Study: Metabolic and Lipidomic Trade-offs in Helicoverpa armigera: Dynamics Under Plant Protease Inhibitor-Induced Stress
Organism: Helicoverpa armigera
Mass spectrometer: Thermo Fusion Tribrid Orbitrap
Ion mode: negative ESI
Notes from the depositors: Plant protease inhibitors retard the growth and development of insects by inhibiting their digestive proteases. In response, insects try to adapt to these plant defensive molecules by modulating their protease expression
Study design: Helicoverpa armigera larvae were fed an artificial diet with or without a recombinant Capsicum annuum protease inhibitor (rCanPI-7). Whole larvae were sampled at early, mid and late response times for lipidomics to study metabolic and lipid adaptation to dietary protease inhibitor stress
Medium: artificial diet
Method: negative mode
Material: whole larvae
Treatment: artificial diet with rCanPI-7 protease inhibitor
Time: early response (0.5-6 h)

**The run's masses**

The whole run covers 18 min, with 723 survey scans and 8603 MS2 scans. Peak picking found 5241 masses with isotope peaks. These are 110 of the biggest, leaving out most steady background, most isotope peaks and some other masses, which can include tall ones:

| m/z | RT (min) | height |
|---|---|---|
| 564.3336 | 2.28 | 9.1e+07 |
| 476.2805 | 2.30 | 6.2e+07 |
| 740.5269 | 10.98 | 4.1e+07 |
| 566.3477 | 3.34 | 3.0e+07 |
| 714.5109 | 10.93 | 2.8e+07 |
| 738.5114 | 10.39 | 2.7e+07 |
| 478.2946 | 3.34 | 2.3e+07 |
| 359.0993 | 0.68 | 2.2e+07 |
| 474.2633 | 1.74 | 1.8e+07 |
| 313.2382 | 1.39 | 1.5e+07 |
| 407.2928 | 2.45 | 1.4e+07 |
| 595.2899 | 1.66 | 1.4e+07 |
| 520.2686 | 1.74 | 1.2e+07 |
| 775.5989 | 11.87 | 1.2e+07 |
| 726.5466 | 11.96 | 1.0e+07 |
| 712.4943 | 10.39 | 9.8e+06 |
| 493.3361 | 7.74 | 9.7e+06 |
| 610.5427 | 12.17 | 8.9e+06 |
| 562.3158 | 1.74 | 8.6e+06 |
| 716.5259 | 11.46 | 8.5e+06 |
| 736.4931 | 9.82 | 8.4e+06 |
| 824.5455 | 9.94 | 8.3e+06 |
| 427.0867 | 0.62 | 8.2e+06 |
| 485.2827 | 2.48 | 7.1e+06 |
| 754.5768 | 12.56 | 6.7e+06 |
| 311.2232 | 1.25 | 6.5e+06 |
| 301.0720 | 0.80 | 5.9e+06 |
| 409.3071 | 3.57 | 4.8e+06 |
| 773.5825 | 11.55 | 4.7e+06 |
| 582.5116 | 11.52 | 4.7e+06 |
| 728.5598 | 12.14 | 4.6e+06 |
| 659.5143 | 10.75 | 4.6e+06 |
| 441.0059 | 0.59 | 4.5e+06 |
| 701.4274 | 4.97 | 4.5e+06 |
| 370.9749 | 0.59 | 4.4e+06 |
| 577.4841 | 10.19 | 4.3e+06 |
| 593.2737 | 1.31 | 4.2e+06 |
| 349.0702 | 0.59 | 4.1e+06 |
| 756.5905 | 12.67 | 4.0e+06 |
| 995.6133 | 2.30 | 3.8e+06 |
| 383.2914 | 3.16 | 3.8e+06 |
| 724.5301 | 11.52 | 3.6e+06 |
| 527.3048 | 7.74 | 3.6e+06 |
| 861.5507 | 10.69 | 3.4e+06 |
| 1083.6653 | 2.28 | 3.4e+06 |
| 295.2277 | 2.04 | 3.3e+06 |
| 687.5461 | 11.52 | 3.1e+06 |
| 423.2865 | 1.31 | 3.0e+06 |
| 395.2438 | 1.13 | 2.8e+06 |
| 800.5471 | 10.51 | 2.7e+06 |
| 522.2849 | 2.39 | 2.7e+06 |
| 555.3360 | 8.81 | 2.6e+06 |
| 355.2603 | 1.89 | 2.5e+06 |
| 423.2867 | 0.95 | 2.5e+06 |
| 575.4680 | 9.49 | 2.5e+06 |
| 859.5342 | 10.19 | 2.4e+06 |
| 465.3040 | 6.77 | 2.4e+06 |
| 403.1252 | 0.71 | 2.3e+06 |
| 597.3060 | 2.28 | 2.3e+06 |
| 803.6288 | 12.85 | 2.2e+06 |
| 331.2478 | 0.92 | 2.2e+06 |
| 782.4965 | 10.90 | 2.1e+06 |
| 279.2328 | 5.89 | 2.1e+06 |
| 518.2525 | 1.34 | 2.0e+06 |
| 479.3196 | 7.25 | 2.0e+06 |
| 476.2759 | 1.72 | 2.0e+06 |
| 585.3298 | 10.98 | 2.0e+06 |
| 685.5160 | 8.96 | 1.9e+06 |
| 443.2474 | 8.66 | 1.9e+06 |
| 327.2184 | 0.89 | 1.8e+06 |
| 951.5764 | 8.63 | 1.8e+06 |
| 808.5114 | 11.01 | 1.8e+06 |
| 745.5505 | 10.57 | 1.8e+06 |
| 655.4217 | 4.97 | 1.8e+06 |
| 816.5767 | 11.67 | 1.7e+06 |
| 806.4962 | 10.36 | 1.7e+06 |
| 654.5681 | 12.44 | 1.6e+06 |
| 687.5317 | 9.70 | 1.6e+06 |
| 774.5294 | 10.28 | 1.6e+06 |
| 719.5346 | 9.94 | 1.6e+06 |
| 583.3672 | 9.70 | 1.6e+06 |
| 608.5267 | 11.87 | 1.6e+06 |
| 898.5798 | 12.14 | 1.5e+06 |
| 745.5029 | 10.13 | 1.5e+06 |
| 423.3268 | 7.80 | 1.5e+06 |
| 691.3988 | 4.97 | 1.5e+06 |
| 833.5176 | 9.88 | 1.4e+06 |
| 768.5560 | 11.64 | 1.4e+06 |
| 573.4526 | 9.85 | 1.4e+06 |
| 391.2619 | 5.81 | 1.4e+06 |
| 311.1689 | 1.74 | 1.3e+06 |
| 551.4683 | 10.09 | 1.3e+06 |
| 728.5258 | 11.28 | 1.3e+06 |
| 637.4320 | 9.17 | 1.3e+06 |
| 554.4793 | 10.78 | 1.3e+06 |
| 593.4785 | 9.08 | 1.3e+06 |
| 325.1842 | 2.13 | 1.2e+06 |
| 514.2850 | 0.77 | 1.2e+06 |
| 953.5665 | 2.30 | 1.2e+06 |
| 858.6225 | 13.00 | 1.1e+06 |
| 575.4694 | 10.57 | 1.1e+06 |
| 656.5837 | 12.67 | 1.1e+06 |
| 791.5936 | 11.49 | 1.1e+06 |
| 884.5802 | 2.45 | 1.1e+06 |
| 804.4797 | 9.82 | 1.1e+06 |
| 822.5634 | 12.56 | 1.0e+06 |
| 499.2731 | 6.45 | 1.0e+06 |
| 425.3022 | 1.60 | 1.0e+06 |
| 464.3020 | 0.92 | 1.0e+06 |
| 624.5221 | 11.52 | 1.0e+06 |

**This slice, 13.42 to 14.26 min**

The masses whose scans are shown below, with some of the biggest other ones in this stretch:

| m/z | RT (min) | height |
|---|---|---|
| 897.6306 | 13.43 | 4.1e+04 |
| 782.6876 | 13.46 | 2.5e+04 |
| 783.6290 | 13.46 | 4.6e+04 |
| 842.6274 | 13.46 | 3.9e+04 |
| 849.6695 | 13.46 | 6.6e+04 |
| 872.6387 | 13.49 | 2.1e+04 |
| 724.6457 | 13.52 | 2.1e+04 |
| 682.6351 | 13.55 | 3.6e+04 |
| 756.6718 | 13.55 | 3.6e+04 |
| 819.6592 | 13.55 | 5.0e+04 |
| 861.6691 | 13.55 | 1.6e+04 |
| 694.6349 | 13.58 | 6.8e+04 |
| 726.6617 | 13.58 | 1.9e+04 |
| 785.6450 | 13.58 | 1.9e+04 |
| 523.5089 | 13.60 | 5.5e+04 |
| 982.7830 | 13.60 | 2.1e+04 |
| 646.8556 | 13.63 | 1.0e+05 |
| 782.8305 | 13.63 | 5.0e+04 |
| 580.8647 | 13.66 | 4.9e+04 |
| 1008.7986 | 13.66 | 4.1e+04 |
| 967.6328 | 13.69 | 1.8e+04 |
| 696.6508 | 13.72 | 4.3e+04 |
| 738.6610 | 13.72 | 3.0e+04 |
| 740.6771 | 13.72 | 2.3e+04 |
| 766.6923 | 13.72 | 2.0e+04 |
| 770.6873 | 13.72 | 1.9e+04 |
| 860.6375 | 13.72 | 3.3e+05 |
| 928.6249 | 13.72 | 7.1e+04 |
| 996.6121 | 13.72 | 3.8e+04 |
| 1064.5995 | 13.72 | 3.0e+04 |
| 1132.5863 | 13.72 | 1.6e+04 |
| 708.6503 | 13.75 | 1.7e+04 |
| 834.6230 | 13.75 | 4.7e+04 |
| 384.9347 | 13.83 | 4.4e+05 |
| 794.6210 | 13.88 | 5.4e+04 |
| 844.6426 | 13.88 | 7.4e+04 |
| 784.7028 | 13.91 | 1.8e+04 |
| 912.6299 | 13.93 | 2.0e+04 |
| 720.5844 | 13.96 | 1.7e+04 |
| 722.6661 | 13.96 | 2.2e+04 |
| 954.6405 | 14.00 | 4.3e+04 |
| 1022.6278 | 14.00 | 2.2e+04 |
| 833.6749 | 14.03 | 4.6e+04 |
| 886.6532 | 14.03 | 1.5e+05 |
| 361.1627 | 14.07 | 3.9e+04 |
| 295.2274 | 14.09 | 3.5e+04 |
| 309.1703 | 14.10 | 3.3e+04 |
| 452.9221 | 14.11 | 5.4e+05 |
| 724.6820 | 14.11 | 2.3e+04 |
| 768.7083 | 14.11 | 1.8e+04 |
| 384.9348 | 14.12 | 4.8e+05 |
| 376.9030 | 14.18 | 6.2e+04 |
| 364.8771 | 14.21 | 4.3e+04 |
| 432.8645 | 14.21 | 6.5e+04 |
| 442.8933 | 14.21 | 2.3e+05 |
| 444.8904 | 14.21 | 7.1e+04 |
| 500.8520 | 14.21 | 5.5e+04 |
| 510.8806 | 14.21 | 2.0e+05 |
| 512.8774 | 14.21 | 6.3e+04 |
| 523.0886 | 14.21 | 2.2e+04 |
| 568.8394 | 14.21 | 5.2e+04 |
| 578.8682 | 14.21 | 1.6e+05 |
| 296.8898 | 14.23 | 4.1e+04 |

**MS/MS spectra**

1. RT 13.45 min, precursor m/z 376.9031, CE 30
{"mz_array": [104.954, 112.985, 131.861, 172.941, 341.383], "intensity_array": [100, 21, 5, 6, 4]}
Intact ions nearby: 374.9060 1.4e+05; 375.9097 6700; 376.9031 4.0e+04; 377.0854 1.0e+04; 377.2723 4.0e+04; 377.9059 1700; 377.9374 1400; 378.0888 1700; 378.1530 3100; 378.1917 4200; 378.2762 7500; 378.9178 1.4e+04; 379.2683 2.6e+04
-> Likely inorganic or metal-containing ion. The spectrum may be mixed.

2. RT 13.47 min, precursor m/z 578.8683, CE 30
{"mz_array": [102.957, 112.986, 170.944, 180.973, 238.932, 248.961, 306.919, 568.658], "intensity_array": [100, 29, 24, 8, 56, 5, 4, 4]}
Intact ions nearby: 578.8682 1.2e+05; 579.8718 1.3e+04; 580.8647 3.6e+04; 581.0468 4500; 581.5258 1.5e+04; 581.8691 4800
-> Likely inorganic or metal-containing ion.

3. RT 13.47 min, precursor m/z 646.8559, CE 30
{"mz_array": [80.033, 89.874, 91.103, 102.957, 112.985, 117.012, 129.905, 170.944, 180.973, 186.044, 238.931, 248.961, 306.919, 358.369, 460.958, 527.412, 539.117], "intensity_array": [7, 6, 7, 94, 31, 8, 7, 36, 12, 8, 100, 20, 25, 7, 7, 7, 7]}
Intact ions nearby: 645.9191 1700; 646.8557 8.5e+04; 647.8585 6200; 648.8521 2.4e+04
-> Likely inorganic or metal-containing ion.

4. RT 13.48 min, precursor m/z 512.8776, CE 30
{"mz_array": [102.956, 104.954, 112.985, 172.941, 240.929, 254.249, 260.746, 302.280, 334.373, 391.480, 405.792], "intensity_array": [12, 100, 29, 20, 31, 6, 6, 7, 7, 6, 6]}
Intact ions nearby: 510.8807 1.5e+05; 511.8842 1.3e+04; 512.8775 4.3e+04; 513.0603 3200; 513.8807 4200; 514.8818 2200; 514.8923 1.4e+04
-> Likely inorganic or metal-containing ion.

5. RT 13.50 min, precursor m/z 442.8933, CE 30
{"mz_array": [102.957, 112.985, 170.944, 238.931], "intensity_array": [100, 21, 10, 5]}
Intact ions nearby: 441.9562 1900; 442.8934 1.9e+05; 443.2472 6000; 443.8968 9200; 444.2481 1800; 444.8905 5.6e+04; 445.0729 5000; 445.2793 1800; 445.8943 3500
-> Likely inorganic or metal-containing ion.

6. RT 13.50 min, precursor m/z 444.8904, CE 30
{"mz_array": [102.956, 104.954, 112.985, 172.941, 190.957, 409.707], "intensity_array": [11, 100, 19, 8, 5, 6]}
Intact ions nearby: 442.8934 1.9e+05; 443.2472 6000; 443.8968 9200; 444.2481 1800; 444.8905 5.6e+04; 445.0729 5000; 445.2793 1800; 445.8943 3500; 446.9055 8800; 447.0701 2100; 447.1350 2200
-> Likely inorganic or metal-containing ion.

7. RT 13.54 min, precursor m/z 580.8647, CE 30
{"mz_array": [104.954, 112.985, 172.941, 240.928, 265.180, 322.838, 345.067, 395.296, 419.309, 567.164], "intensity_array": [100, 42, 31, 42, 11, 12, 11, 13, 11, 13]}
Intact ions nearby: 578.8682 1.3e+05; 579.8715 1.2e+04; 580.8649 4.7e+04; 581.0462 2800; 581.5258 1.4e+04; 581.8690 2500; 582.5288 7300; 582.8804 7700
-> Likely inorganic or metal-containing ion.

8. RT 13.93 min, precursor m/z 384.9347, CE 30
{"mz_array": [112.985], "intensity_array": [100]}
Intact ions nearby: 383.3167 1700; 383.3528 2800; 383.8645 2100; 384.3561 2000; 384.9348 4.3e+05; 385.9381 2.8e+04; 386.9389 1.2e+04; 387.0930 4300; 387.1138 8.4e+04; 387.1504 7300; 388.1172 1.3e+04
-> Reads as salt cluster ion (C6O6F9Na2-).

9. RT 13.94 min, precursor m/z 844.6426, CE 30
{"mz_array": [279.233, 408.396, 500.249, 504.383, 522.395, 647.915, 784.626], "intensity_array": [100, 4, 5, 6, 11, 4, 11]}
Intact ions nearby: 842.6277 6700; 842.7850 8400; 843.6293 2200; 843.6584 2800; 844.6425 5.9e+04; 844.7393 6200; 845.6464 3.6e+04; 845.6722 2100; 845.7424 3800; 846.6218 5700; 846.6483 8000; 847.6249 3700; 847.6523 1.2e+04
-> A weak lead: PC O-38:2, C46H90NO7P, [M+HCOO]-.
Peak formulas, by exact mass: 279.233 C18H31O2-; 504.383 C27H55NO5P-; 522.395 C27H57NO6P-; 784.626 C45H87NO7P-

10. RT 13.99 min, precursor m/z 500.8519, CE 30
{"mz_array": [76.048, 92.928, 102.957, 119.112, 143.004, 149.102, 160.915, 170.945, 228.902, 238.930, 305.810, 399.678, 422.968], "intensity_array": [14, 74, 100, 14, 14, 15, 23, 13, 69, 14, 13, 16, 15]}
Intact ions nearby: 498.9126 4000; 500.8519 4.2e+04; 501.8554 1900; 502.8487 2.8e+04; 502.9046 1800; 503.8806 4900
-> Likely inorganic or metal-containing ion.

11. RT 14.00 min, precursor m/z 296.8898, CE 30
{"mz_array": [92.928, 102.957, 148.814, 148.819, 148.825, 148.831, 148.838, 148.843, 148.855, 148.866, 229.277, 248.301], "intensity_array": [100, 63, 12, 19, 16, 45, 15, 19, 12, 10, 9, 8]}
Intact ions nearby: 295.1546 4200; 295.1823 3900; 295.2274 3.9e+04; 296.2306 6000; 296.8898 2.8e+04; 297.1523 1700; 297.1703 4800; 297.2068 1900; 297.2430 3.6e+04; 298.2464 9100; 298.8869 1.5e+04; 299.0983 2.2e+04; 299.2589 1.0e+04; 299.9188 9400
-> Likely inorganic or metal-containing ion. The spectrum may be mixed.

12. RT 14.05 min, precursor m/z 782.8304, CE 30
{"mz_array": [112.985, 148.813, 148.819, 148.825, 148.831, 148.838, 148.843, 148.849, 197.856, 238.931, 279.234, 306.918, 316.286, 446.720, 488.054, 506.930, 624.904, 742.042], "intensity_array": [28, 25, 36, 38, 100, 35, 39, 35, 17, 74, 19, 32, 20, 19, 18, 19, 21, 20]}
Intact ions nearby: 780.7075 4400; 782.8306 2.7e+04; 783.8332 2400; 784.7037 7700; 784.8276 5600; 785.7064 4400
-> Reads as salt cluster ion (C11H11O22ClNa11-).

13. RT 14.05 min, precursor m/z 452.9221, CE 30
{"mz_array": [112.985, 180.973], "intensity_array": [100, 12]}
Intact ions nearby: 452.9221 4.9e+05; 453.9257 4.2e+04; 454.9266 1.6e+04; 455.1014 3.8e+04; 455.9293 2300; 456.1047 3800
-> Reads as salt cluster ion (C7H7O14Na6-).

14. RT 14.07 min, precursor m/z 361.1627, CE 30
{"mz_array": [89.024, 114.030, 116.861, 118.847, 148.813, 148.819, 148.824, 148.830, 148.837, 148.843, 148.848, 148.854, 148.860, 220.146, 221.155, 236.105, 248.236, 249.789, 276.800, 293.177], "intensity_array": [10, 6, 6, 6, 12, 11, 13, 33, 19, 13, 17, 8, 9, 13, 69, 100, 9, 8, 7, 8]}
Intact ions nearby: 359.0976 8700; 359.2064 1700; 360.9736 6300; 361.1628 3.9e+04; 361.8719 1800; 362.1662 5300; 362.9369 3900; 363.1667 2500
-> [M-H+HCOONa]- of C17H26O4; best candidate, uncertain: CC(C)(C)C1=CC(O)(CCC(=O)O)C=C(C(C)(C)C)C1=O. This ion alone may not settle the call.
Peak formulas, by exact mass: 89.024 C3H5O3-; 220.146 C14H20O2-•; 221.155 C14H21O2-; 236.105 C13H16O4-•

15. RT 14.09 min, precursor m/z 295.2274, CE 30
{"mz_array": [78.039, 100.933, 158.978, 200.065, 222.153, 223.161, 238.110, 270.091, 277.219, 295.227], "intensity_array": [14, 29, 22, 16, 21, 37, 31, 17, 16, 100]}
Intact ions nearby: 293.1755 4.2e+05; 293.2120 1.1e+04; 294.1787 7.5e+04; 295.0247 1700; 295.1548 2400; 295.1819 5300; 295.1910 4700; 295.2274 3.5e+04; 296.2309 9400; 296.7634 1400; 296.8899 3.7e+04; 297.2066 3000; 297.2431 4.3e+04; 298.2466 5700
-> The ion is C18H31O3-. This scan alone may not settle the call. Some main peaks are unassigned, so the spectrum may be mixed.

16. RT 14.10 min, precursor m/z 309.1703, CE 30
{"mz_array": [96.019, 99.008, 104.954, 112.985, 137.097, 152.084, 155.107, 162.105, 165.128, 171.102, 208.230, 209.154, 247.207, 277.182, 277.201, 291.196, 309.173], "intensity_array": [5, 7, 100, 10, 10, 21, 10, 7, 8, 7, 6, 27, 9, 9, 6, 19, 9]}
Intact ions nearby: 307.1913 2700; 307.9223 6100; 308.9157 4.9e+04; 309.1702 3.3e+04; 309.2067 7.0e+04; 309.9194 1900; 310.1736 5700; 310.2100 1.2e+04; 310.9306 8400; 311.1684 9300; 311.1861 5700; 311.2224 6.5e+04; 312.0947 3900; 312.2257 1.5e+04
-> Ion formula probably C17H25O5-. The call may need more than this one scan. Some main peaks are unassigned, so the spectrum may be mixed. The spectrum may be mixed.

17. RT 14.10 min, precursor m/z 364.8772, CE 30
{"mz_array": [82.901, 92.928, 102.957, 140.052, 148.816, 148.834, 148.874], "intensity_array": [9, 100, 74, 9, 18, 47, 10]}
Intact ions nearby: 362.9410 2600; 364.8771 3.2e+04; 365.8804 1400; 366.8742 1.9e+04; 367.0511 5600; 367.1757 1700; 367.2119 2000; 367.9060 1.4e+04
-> Likely inorganic or metal-containing ion.

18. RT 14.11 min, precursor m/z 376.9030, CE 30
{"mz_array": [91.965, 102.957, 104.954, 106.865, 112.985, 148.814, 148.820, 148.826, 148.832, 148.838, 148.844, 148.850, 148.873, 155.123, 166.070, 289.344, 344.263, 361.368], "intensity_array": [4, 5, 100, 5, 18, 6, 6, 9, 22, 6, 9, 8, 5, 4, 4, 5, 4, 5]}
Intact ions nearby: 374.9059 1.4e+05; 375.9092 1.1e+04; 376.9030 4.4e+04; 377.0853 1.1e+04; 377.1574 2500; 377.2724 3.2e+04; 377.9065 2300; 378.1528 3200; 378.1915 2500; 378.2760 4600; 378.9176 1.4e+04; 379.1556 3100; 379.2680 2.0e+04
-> Likely inorganic or metal-containing ion. The spectrum may be mixed.

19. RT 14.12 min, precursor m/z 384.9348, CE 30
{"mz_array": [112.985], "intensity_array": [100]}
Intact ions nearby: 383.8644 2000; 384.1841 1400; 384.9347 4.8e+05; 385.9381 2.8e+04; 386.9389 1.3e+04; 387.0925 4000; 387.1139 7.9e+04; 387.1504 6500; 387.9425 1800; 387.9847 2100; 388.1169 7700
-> Reads as salt cluster ion (C6O6F9Na2-).

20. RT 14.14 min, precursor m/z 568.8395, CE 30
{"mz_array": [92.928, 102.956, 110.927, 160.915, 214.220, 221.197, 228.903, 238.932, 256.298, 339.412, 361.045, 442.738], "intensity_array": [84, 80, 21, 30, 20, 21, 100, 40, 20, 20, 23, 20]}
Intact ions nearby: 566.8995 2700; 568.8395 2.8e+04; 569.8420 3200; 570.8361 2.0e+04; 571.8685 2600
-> Likely inorganic or metal-containing ion.

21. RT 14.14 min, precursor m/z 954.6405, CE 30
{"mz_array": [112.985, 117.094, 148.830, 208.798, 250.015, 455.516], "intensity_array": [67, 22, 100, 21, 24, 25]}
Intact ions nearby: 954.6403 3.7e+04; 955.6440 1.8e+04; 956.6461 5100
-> Ion formula probably C50H94NNaO12P-. This ion alone may not settle the call. Some main peaks are unassigned, so the spectrum may be mixed.

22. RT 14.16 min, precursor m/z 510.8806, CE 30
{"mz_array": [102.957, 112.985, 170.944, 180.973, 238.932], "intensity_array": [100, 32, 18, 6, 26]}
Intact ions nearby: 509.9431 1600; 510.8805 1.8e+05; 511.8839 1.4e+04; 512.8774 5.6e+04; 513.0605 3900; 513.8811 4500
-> Likely inorganic or metal-containing ion.

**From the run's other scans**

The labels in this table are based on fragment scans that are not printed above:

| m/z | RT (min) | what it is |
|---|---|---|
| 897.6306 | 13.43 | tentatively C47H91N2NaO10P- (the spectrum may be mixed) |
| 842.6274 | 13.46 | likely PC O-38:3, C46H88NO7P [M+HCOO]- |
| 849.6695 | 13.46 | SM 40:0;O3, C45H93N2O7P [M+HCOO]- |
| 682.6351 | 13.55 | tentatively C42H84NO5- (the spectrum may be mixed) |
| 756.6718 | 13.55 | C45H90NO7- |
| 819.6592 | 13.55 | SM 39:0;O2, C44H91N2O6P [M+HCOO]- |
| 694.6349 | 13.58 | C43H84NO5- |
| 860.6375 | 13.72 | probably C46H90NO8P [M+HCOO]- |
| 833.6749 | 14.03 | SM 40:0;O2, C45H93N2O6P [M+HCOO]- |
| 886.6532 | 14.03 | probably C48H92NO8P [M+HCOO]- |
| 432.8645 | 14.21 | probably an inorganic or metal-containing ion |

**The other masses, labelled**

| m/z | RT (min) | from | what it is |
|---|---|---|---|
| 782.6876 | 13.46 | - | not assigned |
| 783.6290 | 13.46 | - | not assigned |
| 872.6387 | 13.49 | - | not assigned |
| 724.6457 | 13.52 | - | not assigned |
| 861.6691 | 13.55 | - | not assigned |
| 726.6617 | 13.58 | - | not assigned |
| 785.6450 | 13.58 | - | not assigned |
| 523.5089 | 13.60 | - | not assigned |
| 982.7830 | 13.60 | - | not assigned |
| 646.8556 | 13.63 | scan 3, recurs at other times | probably an inorganic or metal-containing ion (perhaps background, or a peak's tail) |
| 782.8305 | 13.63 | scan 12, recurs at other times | probably a salt cluster ion (perhaps background, or a peak's tail) |
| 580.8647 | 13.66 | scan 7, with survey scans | probably an isotope peak of 578.8682 |
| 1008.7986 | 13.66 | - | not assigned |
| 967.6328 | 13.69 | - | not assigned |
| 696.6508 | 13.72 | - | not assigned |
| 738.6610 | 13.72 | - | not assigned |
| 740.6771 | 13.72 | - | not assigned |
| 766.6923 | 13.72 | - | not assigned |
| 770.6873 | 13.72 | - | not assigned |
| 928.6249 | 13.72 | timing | probably [M+HCOO+HCOONa]- of the molecule that gives 860.6375 (C46H90NO8P) |
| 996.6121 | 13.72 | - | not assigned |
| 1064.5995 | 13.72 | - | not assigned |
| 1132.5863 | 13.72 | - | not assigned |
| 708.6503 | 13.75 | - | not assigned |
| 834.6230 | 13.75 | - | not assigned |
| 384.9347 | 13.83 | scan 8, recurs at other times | probably a salt cluster ion (perhaps background, or a peak's tail) |
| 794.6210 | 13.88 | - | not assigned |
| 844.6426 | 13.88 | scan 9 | tentatively PC O-38:2, C46H90NO7P [M+HCOO]- |
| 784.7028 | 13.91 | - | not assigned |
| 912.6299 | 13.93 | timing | probably [M+HCOO+HCOONa]- of the molecule that gives 844.6426 (tentatively PC O-38:2) |
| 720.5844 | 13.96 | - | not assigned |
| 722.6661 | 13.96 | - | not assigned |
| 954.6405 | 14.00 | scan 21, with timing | probably [M+HCOO+HCOONa]- of the molecule that gives 886.6532 (C48H92NO8P) |
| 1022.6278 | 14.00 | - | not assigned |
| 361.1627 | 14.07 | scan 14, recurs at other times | tentatively CC(C)(C)C1=CC(O)(CCC(=O)O)C=C(C(C)(C)C)C1=O, C17H26O4 [M-H+HCOONa]-, usually a lab contaminant (perhaps background, or a peak's tail) |
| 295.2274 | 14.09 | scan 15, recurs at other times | probably C18H31O3- (the spectrum may be mixed) (perhaps background, or a peak's tail) |
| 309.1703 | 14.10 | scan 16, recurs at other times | tentatively C17H25O5- (the spectrum may be mixed) (perhaps background, or a peak's tail) |
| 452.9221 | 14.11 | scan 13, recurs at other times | probably a salt cluster ion (perhaps background, or a peak's tail) |
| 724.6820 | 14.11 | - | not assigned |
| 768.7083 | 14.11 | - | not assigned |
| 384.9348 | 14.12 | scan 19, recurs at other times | probably a salt cluster ion (perhaps background, or a peak's tail) |
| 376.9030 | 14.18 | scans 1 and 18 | probably an inorganic or metal-containing ion |
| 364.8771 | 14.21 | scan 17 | probably an inorganic or metal-containing ion |
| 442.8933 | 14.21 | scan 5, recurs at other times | probably an inorganic or metal-containing ion (perhaps background, or a peak's tail) |
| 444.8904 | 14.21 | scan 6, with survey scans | probably an isotope peak of 442.8933 |
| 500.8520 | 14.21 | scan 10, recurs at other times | probably an inorganic or metal-containing ion (perhaps background, or a peak's tail) |
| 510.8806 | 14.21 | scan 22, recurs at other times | probably an inorganic or metal-containing ion (perhaps background, or a peak's tail) |
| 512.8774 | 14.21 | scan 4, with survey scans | probably an isotope peak of 510.8806 |
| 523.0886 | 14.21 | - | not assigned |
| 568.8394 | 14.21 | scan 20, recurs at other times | probably an inorganic or metal-containing ion (perhaps background, or a peak's tail) |
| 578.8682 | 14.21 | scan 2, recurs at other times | probably an inorganic or metal-containing ion (perhaps background, or a peak's tail) |
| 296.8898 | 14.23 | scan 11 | probably an inorganic or metal-containing ion |

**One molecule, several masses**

- At 13.72 min, 2 masses probably come from one molecule, C46H90NO8P: 860.6375 [M+HCOO]- and 928.6249 [M+HCOO+HCOONa]-.
- At 13.88 min, 2 masses probably come from one molecule, tentatively PC O-38:2 (C46H90NO7P): 844.6426 [M+HCOO]- and 912.6299 [M+HCOO+HCOONa]-.
- At 14.03 min, 2 masses probably come from one molecule, C48H92NO8P: 886.6532 [M+HCOO]- and 954.6405 [M+HCOO+HCOONa]-.